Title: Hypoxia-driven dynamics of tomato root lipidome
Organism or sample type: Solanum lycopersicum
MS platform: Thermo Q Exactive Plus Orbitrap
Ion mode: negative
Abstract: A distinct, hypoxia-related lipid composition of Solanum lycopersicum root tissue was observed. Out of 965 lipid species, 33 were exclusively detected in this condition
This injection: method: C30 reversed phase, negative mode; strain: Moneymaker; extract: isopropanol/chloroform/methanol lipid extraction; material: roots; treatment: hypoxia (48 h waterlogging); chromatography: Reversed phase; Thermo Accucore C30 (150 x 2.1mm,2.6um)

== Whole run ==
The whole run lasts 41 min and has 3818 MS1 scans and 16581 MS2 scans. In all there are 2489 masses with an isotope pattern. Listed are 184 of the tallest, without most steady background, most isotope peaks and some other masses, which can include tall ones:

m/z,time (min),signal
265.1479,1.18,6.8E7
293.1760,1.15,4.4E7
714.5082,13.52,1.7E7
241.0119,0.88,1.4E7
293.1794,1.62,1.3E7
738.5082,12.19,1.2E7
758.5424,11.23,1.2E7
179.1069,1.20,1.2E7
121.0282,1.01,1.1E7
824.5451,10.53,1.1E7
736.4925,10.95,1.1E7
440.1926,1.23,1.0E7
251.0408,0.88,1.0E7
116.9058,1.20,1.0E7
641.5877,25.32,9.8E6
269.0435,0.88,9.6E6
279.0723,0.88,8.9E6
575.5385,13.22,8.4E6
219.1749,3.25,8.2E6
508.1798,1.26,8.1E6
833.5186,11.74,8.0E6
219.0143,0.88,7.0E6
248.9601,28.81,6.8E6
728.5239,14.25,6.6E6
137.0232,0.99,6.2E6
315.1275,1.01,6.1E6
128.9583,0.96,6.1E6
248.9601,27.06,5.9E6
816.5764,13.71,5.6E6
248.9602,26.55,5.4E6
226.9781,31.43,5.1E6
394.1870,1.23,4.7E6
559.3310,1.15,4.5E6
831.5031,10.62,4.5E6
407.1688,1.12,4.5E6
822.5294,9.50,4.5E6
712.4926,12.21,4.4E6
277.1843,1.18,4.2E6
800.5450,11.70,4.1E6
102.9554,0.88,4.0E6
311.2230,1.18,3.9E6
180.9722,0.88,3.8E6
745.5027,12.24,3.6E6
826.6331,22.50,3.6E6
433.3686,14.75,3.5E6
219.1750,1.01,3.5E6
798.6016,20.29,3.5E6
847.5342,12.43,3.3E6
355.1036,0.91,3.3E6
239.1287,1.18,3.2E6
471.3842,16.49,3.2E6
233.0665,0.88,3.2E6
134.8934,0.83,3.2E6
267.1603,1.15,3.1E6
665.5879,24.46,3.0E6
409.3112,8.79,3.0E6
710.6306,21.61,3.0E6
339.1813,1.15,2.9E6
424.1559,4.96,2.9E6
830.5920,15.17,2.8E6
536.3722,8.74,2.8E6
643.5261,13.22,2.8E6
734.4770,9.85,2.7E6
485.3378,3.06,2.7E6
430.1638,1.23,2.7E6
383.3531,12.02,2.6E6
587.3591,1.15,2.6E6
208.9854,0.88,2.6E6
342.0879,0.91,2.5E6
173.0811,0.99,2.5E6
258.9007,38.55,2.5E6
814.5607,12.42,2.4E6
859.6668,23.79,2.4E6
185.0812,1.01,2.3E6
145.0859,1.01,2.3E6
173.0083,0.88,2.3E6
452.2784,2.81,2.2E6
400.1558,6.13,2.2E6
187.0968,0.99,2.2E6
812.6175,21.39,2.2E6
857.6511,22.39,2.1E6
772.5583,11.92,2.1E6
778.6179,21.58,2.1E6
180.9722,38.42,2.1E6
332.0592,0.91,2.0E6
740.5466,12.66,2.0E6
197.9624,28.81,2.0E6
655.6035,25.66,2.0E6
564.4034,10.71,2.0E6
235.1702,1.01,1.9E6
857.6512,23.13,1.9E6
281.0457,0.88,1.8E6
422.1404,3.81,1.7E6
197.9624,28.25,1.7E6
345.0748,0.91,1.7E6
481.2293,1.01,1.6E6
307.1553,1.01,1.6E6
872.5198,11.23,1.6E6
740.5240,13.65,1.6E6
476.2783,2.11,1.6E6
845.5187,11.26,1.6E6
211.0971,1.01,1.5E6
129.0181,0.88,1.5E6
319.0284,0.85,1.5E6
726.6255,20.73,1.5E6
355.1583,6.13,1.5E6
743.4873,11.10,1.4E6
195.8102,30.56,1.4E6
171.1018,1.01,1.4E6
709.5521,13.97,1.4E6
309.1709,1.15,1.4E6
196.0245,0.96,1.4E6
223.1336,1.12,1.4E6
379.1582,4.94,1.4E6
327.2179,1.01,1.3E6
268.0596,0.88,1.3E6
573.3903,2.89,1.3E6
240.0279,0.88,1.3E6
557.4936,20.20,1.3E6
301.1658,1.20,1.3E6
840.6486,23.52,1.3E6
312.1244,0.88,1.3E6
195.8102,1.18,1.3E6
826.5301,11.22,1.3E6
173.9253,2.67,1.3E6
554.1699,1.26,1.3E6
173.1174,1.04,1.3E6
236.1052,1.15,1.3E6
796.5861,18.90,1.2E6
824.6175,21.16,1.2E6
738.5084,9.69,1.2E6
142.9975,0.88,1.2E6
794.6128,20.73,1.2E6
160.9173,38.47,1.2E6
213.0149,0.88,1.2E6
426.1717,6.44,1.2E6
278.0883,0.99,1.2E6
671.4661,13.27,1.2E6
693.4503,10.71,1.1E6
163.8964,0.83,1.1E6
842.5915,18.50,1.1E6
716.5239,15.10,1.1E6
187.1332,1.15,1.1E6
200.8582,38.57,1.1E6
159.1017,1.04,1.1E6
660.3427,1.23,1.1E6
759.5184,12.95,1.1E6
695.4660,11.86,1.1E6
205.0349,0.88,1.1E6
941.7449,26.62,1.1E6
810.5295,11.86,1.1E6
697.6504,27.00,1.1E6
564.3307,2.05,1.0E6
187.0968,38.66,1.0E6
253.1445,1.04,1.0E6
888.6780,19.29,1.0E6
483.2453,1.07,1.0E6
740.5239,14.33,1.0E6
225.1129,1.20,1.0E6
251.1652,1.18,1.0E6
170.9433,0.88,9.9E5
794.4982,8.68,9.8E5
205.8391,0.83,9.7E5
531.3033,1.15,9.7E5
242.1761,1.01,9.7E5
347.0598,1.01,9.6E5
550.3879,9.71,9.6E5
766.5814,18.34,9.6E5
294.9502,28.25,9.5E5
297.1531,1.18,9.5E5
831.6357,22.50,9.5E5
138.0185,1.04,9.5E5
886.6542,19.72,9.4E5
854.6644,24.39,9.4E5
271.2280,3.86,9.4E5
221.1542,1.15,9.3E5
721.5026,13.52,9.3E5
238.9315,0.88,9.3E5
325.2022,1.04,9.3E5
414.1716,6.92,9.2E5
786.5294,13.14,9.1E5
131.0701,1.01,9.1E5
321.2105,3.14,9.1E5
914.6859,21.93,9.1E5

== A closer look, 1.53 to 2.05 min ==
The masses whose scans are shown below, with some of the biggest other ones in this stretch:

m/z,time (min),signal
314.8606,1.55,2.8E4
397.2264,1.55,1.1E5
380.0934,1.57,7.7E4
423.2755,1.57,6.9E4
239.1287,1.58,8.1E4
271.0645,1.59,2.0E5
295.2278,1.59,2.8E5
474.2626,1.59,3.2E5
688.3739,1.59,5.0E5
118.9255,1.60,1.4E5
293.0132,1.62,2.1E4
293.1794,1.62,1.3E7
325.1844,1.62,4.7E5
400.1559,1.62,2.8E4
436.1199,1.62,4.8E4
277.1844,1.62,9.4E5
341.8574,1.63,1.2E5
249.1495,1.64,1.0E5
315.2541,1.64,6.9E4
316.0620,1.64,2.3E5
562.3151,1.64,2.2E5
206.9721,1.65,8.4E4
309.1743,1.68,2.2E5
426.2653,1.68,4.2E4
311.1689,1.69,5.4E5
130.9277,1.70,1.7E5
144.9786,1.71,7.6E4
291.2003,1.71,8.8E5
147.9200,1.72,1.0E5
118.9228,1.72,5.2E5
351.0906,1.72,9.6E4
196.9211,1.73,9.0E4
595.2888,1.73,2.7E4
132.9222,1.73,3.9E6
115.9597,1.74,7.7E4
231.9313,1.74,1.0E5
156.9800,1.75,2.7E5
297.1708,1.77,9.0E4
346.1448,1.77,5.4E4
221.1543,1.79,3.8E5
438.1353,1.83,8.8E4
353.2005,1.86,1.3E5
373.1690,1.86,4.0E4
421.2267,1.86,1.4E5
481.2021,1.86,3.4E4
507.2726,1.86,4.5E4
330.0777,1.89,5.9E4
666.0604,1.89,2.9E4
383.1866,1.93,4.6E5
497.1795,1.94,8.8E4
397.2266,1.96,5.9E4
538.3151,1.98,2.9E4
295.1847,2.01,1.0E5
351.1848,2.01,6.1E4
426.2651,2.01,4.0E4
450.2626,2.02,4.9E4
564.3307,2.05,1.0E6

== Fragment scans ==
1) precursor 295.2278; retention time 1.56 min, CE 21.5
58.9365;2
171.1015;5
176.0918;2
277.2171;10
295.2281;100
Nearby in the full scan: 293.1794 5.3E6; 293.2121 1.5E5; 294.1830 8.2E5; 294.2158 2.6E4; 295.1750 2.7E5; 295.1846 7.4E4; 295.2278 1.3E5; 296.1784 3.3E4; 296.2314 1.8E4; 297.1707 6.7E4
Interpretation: Composition C18H31O3-; not identified further. Class: Fatty Acyls.
Annotated peaks: 277.2171 C18H29O2-; 295.2281 C18H31O3- (precursor)

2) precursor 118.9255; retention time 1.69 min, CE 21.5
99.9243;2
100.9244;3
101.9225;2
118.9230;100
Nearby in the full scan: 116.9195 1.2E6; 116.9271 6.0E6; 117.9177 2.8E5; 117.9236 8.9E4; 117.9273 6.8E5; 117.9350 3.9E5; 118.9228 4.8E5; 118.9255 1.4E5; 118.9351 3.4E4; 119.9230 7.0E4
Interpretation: Reads as inorganic or metal-containing ion.

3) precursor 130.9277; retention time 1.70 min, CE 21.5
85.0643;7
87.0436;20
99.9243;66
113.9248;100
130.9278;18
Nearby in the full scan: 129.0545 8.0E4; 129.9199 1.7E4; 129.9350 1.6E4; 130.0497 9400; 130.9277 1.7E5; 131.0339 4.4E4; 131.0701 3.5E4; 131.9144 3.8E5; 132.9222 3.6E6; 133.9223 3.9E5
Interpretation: Reads as inorganic or metal-containing ion.

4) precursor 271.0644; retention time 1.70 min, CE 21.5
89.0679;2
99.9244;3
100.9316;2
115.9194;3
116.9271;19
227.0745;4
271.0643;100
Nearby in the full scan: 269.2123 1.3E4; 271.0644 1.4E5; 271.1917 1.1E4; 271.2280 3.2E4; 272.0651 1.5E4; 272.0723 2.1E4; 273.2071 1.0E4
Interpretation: Reads as inorganic or metal-containing ion.

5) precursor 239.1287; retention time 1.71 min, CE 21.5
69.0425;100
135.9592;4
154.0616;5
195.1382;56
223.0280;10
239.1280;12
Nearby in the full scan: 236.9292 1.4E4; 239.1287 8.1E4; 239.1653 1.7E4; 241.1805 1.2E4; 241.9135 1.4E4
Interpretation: Best ion formula, uncertain: C13H19O4-. A better scan would help confirm this. Much of the strong signal is not assigned to this ion.

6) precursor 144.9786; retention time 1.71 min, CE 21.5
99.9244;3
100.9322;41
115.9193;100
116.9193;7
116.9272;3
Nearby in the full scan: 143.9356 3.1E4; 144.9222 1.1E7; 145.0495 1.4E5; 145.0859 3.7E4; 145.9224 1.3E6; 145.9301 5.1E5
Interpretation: Reads as inorganic or metal-containing ion. The spectrum may be mixed.

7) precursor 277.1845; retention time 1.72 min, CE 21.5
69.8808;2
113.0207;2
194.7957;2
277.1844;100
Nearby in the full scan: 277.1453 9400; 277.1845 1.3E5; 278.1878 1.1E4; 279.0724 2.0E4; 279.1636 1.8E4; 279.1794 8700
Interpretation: Composition C14H29O3S-; not identified further. A better scan would help confirm this.

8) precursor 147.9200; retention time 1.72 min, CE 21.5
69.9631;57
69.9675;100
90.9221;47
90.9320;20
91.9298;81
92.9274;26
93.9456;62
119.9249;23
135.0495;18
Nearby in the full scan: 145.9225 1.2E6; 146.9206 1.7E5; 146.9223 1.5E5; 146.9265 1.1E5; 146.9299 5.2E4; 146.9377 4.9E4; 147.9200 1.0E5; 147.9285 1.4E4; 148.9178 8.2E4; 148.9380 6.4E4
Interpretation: Reads as inorganic or metal-containing ion.

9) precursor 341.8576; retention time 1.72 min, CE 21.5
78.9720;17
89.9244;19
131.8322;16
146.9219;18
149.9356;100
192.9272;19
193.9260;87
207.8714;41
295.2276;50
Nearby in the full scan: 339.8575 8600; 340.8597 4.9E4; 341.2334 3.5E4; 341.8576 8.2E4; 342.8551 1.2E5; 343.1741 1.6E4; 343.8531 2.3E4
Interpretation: Reads as inorganic or metal-containing ion.

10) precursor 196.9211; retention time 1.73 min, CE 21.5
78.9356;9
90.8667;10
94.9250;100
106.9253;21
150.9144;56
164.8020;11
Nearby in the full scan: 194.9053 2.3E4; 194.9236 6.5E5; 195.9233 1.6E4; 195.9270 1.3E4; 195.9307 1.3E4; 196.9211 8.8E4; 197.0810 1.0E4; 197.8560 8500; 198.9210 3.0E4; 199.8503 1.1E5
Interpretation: Reads as inorganic or metal-containing ion. A better scan would help confirm this.

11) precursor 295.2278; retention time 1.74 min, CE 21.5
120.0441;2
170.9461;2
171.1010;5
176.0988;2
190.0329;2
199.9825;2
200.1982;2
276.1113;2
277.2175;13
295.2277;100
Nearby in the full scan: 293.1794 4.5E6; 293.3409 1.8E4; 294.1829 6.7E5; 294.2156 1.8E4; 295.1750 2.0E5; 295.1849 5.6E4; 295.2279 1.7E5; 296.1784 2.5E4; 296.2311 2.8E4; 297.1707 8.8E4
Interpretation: Composition C18H31O3-; not identified further. The spectrum may be mixed.

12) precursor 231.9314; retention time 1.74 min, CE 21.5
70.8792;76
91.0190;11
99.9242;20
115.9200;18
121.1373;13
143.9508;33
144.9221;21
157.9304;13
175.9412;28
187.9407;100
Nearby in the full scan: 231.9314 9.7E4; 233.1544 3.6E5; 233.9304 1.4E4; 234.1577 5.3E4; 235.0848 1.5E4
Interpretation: Reads as inorganic or metal-containing ion.

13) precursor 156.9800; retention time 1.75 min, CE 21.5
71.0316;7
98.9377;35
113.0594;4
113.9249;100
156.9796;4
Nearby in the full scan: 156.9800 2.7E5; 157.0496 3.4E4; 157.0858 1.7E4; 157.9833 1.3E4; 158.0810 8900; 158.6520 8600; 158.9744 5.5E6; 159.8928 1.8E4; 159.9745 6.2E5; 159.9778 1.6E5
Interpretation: Reads as inorganic or metal-containing ion.

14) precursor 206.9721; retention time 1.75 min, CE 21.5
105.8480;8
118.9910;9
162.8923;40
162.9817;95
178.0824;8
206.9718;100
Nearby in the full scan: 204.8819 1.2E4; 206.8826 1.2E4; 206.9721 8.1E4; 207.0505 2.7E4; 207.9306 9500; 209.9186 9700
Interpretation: Reads as inorganic or metal-containing ion. A better scan would help confirm this.

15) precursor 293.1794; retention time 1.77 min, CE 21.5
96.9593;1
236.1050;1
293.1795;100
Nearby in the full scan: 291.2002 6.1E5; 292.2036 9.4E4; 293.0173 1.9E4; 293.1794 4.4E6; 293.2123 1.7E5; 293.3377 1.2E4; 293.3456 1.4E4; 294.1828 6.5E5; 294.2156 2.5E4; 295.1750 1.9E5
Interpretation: Likely formula C14H30O4S ([M-H]-, ion C14H29O4S-). Class: Organic sulfuric acids and derivatives.
Annotated peaks: 96.9593 HO4S-; 293.1795 C14H29O4S- (precursor)

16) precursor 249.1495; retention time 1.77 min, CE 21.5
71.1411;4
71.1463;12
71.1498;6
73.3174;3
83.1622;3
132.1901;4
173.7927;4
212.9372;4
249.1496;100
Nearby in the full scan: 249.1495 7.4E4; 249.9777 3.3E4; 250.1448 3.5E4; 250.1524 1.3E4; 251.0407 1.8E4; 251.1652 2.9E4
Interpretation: Best ion formula, uncertain: C15H21O3-. A better scan would help confirm this.

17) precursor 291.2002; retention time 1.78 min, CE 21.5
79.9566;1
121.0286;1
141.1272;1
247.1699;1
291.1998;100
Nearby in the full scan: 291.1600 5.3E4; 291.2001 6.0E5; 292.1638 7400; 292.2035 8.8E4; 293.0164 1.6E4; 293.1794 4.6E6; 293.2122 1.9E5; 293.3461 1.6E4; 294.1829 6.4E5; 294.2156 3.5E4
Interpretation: Likely formula C15H32O3S ([M-H]-, ion C15H31O3S-).

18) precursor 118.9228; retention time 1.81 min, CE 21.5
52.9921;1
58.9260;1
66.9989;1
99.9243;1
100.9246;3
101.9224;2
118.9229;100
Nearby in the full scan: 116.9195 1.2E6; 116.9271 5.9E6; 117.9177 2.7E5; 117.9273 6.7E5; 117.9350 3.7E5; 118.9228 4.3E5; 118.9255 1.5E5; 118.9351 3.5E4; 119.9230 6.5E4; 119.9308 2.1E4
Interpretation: Reads as inorganic or metal-containing ion.

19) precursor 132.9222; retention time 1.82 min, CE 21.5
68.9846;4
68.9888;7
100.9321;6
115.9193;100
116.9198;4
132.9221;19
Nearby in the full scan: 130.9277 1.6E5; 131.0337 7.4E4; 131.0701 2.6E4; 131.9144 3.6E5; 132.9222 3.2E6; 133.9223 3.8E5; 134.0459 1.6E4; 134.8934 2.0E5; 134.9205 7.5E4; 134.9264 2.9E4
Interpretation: Reads as inorganic or metal-containing ion. A better scan would help confirm this.

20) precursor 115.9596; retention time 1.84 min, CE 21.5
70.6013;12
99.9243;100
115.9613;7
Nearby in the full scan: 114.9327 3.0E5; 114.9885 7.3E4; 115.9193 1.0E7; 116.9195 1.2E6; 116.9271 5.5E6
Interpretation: Reads as inorganic or metal-containing ion. A better scan would help confirm this. The spectrum may be mixed.

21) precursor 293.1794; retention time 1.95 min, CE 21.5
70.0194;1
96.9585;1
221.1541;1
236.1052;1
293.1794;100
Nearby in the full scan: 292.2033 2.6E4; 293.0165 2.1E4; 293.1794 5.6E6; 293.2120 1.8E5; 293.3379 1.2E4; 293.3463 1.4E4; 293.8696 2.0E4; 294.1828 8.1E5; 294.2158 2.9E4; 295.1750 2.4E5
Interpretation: Composition C14H29O4S-; not identified further. A better scan would help confirm this.

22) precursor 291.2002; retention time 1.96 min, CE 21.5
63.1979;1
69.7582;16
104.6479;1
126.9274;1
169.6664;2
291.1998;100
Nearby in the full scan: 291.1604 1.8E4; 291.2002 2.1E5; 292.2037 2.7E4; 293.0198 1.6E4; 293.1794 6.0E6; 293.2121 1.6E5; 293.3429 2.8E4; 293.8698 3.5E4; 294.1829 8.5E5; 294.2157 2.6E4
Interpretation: Best ion formula, uncertain: C15H31O3S-. A better scan would help confirm this.

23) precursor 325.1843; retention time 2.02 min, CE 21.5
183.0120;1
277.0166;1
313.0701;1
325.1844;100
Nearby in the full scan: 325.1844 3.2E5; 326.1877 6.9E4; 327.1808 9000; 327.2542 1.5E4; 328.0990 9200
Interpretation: Best ion formula, uncertain: C18H29O3S-.

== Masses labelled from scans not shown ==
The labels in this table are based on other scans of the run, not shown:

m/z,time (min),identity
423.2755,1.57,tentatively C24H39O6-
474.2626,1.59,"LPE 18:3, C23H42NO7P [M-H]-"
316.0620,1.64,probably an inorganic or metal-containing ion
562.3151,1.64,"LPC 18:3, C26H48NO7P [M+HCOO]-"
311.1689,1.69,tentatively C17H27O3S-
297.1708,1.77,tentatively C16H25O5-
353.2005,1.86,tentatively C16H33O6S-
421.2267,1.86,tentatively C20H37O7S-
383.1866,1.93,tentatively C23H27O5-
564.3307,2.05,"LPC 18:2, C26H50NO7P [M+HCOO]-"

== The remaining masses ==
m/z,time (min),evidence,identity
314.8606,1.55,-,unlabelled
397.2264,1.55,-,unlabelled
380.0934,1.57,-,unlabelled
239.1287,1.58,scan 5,tentatively C13H19O4- (the spectrum may be mixed)
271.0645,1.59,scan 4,probably an inorganic or metal-containing ion
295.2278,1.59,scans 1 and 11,C18H31O3-
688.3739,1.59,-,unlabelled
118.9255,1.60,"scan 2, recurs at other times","probably an inorganic or metal-containing ion (perhaps background, or a peak's tail)"
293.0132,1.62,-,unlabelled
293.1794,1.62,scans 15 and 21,probably C14H30O4S [M-H]-
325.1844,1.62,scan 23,tentatively C18H29O3S-
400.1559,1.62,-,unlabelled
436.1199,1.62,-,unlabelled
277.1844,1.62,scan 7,probably C14H29O3S-
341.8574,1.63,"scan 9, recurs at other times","probably an inorganic or metal-containing ion (perhaps background, or a peak's tail)"
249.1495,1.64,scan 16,tentatively C15H21O3-
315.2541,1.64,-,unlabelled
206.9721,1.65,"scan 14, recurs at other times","probably an inorganic or metal-containing ion (perhaps background, or a peak's tail)"
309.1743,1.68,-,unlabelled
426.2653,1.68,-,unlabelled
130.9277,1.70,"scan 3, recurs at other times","probably an inorganic or metal-containing ion (perhaps background, or a peak's tail)"
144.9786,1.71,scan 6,probably an inorganic or metal-containing ion
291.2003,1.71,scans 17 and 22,probably C15H32O3S [M-H]-
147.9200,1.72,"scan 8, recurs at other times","probably an inorganic or metal-containing ion (perhaps background, or a peak's tail)"
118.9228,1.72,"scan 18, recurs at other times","probably an inorganic or metal-containing ion (perhaps background, or a peak's tail)"
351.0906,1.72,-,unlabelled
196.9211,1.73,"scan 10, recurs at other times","probably an inorganic or metal-containing ion (perhaps background, or a peak's tail)"
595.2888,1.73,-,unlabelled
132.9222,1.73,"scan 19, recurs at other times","probably an inorganic or metal-containing ion (perhaps background, or a peak's tail)"
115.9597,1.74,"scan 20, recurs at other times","probably an inorganic or metal-containing ion (perhaps background, or a peak's tail)"
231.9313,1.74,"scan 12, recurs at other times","probably an inorganic or metal-containing ion (perhaps background, or a peak's tail)"
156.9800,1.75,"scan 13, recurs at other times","probably an inorganic or metal-containing ion (perhaps background, or a peak's tail)"
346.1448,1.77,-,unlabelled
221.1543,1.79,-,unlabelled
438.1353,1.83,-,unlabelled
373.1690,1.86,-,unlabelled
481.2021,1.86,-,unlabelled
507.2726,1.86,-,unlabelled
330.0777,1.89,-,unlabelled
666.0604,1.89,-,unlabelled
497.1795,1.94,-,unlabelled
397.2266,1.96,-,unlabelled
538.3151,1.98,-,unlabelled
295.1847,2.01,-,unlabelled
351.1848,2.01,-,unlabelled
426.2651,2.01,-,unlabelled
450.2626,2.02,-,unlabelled